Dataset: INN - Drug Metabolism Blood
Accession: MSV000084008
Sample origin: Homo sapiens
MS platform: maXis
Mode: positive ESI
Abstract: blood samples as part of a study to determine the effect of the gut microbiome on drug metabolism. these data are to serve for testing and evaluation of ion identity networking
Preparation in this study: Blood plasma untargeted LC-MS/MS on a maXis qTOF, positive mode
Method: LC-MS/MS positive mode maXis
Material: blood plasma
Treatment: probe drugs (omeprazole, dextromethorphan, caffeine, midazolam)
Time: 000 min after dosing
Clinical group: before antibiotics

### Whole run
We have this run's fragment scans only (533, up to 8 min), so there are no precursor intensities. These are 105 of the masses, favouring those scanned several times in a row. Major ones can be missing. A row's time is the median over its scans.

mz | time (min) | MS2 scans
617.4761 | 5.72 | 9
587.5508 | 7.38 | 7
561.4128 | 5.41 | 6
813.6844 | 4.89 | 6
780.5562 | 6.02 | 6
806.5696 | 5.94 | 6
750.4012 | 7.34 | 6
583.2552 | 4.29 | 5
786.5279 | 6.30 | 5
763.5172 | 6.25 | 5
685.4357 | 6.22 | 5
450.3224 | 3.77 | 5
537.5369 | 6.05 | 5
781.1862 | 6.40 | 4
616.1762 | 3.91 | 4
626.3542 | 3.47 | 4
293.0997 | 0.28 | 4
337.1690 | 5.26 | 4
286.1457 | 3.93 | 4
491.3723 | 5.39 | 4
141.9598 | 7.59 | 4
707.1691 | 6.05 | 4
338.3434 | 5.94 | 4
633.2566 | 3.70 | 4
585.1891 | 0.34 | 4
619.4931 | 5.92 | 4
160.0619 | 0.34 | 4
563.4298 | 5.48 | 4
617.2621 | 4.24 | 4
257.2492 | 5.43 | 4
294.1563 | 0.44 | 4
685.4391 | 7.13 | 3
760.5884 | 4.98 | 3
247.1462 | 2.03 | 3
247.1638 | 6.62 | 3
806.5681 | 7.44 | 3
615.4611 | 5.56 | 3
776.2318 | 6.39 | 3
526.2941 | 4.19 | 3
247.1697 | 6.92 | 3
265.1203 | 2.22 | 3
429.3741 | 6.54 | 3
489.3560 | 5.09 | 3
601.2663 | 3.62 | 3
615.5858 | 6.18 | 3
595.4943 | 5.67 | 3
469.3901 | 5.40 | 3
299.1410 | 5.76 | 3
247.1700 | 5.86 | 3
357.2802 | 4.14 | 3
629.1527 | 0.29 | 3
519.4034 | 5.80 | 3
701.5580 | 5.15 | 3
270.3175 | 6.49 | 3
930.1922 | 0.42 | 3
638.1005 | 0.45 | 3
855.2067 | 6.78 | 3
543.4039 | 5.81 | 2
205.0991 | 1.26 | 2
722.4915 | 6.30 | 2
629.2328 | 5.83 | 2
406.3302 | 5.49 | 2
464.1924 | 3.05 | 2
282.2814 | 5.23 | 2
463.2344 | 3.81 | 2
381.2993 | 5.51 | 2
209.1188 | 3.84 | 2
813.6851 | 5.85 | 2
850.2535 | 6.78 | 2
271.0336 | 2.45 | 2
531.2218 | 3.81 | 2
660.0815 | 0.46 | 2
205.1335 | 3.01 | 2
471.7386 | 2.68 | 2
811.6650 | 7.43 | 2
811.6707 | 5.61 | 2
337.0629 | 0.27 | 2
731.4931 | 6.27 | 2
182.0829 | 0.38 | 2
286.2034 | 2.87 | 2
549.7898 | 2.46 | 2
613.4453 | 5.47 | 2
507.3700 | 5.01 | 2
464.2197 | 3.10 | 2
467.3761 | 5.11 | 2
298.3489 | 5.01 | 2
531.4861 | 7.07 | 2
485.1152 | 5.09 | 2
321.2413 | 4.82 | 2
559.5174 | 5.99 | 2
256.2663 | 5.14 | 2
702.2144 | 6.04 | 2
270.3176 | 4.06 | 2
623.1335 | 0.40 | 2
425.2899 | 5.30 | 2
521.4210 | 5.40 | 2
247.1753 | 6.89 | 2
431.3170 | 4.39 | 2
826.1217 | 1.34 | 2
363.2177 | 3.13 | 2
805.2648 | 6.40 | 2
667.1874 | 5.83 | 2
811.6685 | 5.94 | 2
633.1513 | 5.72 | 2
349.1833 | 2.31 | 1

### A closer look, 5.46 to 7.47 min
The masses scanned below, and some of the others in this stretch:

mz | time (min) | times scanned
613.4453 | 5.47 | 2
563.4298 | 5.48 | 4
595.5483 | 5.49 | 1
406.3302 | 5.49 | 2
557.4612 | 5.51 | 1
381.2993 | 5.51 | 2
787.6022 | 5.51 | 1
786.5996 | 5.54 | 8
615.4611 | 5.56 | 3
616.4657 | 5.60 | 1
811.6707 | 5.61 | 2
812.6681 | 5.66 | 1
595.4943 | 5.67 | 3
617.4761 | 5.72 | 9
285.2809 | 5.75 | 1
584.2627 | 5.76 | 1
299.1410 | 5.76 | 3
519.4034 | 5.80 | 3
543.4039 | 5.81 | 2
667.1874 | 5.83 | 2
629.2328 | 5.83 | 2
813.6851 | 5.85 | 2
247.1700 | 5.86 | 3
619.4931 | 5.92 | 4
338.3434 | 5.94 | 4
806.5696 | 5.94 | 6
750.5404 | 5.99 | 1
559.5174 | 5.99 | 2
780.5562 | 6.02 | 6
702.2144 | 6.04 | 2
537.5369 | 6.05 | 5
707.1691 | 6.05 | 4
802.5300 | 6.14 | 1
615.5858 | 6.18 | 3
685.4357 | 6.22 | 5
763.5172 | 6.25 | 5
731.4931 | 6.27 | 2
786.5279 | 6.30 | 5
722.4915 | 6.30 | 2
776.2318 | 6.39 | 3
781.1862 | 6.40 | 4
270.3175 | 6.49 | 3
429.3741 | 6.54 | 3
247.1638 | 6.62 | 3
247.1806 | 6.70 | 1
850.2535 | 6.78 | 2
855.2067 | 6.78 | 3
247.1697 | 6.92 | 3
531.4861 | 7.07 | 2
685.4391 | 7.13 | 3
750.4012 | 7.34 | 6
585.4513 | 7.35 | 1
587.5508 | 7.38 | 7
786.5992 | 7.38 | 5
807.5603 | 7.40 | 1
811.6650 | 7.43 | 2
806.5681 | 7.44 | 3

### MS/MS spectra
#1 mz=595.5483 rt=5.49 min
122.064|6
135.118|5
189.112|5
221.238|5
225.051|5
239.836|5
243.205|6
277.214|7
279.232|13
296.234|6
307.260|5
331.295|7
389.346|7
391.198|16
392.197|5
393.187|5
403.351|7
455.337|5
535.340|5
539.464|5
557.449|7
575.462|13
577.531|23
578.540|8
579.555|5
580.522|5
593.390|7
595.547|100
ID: By mass alone: 135.118 C10H15+. Formula: undetermined. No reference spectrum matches.

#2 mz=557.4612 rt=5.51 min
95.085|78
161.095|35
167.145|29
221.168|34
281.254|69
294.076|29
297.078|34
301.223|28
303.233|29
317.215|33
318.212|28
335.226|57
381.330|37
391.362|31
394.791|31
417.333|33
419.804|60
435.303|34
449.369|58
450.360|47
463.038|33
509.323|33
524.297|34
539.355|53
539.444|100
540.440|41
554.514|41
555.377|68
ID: Best ion formula, uncertain: C36H61O4+. This scan alone may not settle the call.

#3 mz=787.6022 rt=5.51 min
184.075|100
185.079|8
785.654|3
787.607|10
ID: Best ion formula, uncertain: C44H85NO8P+. Likely class: Glycerophospholipids. What was isolated is the M+1 isotope of that ion.

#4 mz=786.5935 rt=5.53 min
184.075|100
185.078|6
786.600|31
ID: Best ion formula, uncertain: C44H85NO8P+.

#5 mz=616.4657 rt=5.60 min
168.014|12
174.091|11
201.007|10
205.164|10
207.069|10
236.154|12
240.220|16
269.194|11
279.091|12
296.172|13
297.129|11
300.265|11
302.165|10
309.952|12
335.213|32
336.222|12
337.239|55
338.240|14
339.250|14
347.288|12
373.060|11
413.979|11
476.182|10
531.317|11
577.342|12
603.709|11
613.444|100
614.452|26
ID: Best ion formula, uncertain: C36H64NaO6+. What was isolated is the M+1 isotope of that ion.

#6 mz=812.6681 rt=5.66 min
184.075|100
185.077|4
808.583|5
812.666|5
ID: Likely the lipid SM 42:3;O2 (C47H91N2O6P, [M+H]+). What was isolated is the M+1 isotope of that ion.

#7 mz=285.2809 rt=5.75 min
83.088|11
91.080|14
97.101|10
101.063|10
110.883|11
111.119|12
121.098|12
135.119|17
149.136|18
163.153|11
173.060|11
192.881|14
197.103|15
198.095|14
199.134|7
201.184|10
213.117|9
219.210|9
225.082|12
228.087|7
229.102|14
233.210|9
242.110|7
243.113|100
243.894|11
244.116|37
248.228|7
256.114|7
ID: Best ion formula, uncertain: C18H37O2+. This scan alone may not settle the call. Much of the strong signal is not assigned to this ion.

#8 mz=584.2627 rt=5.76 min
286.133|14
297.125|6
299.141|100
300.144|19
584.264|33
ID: Tentative formulas, best first: C35H38NO7+ 0.09. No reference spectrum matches.

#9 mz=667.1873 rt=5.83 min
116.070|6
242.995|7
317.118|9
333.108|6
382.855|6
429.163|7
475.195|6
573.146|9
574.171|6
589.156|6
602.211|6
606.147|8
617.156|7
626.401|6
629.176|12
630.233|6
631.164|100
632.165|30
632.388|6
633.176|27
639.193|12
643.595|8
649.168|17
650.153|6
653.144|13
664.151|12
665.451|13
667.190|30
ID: Mass differences fit CO to 639.193, 2 H2O to 631.164. By mass alone: 116.070 C5H10NO2+. Formula: undetermined. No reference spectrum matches.

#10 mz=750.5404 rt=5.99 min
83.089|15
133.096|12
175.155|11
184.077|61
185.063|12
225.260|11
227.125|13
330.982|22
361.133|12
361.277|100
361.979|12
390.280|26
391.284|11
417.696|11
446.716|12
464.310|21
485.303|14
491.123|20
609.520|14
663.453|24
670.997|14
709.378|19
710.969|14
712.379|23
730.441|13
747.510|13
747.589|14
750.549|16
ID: Composition C43H77NO7P+; not identified further. This scan alone may not settle the call.

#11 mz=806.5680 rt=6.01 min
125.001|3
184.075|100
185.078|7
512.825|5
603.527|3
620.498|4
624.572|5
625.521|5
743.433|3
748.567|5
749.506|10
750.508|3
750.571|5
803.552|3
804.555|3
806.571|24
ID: Likely the lipid PC 38:6 (C46H80NO8P, [M+H]+). This scan alone may not settle the call.
Peaks: 624.572 C42H74NO2+ | 749.506 C43H74O8P+ | 750.571 C44H81NO6P+ | 806.571 C46H81NO8P+ (precursor)

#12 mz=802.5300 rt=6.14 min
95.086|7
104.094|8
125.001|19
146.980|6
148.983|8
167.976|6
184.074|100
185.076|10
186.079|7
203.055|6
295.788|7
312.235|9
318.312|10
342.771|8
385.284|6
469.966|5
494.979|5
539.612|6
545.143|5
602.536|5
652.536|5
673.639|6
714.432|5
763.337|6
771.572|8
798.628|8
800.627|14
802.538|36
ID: Best ion formula, uncertain: C46H77NO8P+. This scan alone may not settle the call.
Peaks: 95.086 C7H11+ | 125.001 C2H6O4P+ | 312.235 C21H30NO+ | 318.312 C22H40N+ | 385.284 C22H42O3P+ | 802.538 C46H77NO8P+ (precursor)

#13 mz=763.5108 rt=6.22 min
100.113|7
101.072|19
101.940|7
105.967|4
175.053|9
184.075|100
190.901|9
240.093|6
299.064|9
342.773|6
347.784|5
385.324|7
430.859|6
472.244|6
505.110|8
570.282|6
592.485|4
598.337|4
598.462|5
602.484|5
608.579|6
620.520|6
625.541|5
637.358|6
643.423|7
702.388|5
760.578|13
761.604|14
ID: By mass alone: 101.072 C4H9N2O+, 100.113 C6H14N+. Formula: undetermined. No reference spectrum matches.

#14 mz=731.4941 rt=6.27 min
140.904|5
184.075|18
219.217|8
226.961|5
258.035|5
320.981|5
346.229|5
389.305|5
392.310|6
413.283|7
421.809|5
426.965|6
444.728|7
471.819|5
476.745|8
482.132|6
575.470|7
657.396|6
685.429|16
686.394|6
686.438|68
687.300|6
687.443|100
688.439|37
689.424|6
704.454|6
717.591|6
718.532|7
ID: Best ion formula, uncertain: C41H73NaO7P+. Another ion of the same compound would help confirm this.
Peaks: 687.443 C38H65NaO7P+

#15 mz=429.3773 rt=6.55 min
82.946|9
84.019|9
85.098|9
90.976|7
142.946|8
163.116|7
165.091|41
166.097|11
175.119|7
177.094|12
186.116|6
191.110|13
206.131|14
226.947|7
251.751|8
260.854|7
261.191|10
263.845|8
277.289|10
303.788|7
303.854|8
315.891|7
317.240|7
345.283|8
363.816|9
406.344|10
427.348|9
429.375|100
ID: Composition C29H49O2+; not identified further. This scan alone may not settle the call.

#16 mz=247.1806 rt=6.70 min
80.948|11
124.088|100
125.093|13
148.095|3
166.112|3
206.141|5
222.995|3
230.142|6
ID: Tentative formulas, best first: C15H23N2O+ 0.16. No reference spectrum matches.

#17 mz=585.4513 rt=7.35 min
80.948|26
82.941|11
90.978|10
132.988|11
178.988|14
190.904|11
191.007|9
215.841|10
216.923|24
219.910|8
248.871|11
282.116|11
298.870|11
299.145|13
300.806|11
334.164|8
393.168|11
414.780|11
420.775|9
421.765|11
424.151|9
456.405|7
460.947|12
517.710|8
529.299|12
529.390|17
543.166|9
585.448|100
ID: Mass differences fit C4H8 to 529.390, C5H7NO3 to 456.405. Formula: undetermined. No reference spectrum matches.

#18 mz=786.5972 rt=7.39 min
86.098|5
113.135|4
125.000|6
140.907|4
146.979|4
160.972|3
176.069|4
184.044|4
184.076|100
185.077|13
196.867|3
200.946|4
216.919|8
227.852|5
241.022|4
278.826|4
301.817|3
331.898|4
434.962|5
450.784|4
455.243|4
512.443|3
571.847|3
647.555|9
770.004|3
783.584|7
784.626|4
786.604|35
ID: Best ion formula, uncertain: C44H85NO8P+.
Peaks: 86.098 C5H12N+ | 125.000 C2H6O4P+ | 184.076 C12H10NO+ | 786.604 C44H85NO8P+ (precursor)

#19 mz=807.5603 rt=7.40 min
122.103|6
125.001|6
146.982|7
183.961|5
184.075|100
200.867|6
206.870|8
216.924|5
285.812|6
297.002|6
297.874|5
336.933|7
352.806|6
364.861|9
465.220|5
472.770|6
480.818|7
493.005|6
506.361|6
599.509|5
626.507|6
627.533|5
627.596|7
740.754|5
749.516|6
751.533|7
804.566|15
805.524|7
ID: Best ion formula, uncertain: C43H81N2NaO8P+. Another ion of the same compound would help confirm this.

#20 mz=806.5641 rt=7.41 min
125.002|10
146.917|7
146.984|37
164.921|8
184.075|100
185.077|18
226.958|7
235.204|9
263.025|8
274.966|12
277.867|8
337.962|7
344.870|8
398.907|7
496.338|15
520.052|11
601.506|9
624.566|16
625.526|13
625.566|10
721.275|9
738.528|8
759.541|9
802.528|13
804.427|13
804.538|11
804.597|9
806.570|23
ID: Best ion formula, uncertain: C46H81NO8P+.
Peaks: 146.984 C4H4O4P+ | 235.204 C16H27O+ | 759.541 C45H76O7P+ | 806.570 C46H81NO8P+ (precursor)

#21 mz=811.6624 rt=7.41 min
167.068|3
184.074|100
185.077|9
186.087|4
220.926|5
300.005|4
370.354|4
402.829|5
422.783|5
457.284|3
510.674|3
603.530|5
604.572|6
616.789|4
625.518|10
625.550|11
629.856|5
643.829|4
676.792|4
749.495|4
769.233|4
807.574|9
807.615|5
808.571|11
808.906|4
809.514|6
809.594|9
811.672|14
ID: Tentatively the lipid SM 42:3;O2 (C47H91N2O6P, [M+H]+).

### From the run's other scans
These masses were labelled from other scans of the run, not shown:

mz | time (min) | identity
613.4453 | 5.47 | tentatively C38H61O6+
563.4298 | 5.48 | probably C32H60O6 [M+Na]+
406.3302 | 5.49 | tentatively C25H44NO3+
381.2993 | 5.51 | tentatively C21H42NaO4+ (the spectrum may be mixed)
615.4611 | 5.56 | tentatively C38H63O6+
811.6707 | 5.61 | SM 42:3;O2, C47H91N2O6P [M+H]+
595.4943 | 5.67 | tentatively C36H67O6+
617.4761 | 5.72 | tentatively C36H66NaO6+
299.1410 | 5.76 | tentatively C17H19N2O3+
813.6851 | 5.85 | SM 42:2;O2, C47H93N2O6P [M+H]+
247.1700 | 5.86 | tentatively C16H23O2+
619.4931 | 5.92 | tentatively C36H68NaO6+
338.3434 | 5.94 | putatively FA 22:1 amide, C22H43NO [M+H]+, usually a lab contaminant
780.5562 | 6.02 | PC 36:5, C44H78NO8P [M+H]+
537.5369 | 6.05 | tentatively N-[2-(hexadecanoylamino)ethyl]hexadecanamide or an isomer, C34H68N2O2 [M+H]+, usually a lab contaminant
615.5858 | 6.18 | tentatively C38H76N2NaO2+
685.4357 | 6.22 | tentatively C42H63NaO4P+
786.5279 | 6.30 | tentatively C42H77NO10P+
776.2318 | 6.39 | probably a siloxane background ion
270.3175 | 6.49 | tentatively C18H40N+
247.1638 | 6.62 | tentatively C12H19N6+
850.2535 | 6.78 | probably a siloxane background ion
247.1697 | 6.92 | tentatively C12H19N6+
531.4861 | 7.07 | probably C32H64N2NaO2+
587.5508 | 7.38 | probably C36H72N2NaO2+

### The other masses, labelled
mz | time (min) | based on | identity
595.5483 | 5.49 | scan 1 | no label
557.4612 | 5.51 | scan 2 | tentatively C36H61O4+
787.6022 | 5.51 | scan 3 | perhaps an isotope peak of C44H85NO8P+
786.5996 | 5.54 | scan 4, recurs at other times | tentatively C44H85NO8P+ (perhaps background, or a peak's tail)
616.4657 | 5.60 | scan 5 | perhaps an isotope peak of C36H64NaO6+
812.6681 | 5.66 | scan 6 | perhaps an isotope peak of C47H92N2O6P+
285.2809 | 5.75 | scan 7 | tentatively C18H37O2+ (the spectrum may be mixed)
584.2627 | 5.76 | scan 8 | no label
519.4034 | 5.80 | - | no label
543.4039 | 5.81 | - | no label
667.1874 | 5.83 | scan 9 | no label
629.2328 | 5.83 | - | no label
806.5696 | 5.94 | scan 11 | likely PC 38:6, C46H80NO8P [M+H]+
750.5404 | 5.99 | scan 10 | probably C43H77NO7P+
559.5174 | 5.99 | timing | probably [M+Na]+ of the molecule that gives 537.5369 (tentatively N-[2-(hexadecanoylamino)ethyl]hexadecanamide or an isomer), usually a lab contaminant
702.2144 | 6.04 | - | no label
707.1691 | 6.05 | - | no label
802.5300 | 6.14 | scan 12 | tentatively C46H77NO8P+
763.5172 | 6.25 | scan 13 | no label
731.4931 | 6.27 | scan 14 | tentatively C41H73NaO7P+
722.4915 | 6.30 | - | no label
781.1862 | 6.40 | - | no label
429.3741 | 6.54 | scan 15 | probably C29H49O2+
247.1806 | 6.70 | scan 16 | no label
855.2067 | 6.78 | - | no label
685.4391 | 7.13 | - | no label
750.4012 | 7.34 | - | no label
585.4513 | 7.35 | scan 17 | no label
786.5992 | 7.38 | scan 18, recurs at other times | tentatively C44H85NO8P+ (perhaps background, or a peak's tail)
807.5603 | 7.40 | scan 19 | tentatively C43H81N2NaO8P+
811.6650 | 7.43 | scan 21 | tentatively SM 42:3;O2, C47H91N2O6P [M+H]+
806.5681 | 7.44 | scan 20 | tentatively C46H81NO8P+

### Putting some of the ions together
- At 6.05 min, 2 masses probably come from one molecule, tentatively N-[2-(hexadecanoylamino)ethyl]hexadecanamide or an isomer (C34H68N2O2), usually a lab contaminant: 537.5369 [M+H]+ and 559.5174 [M+Na]+.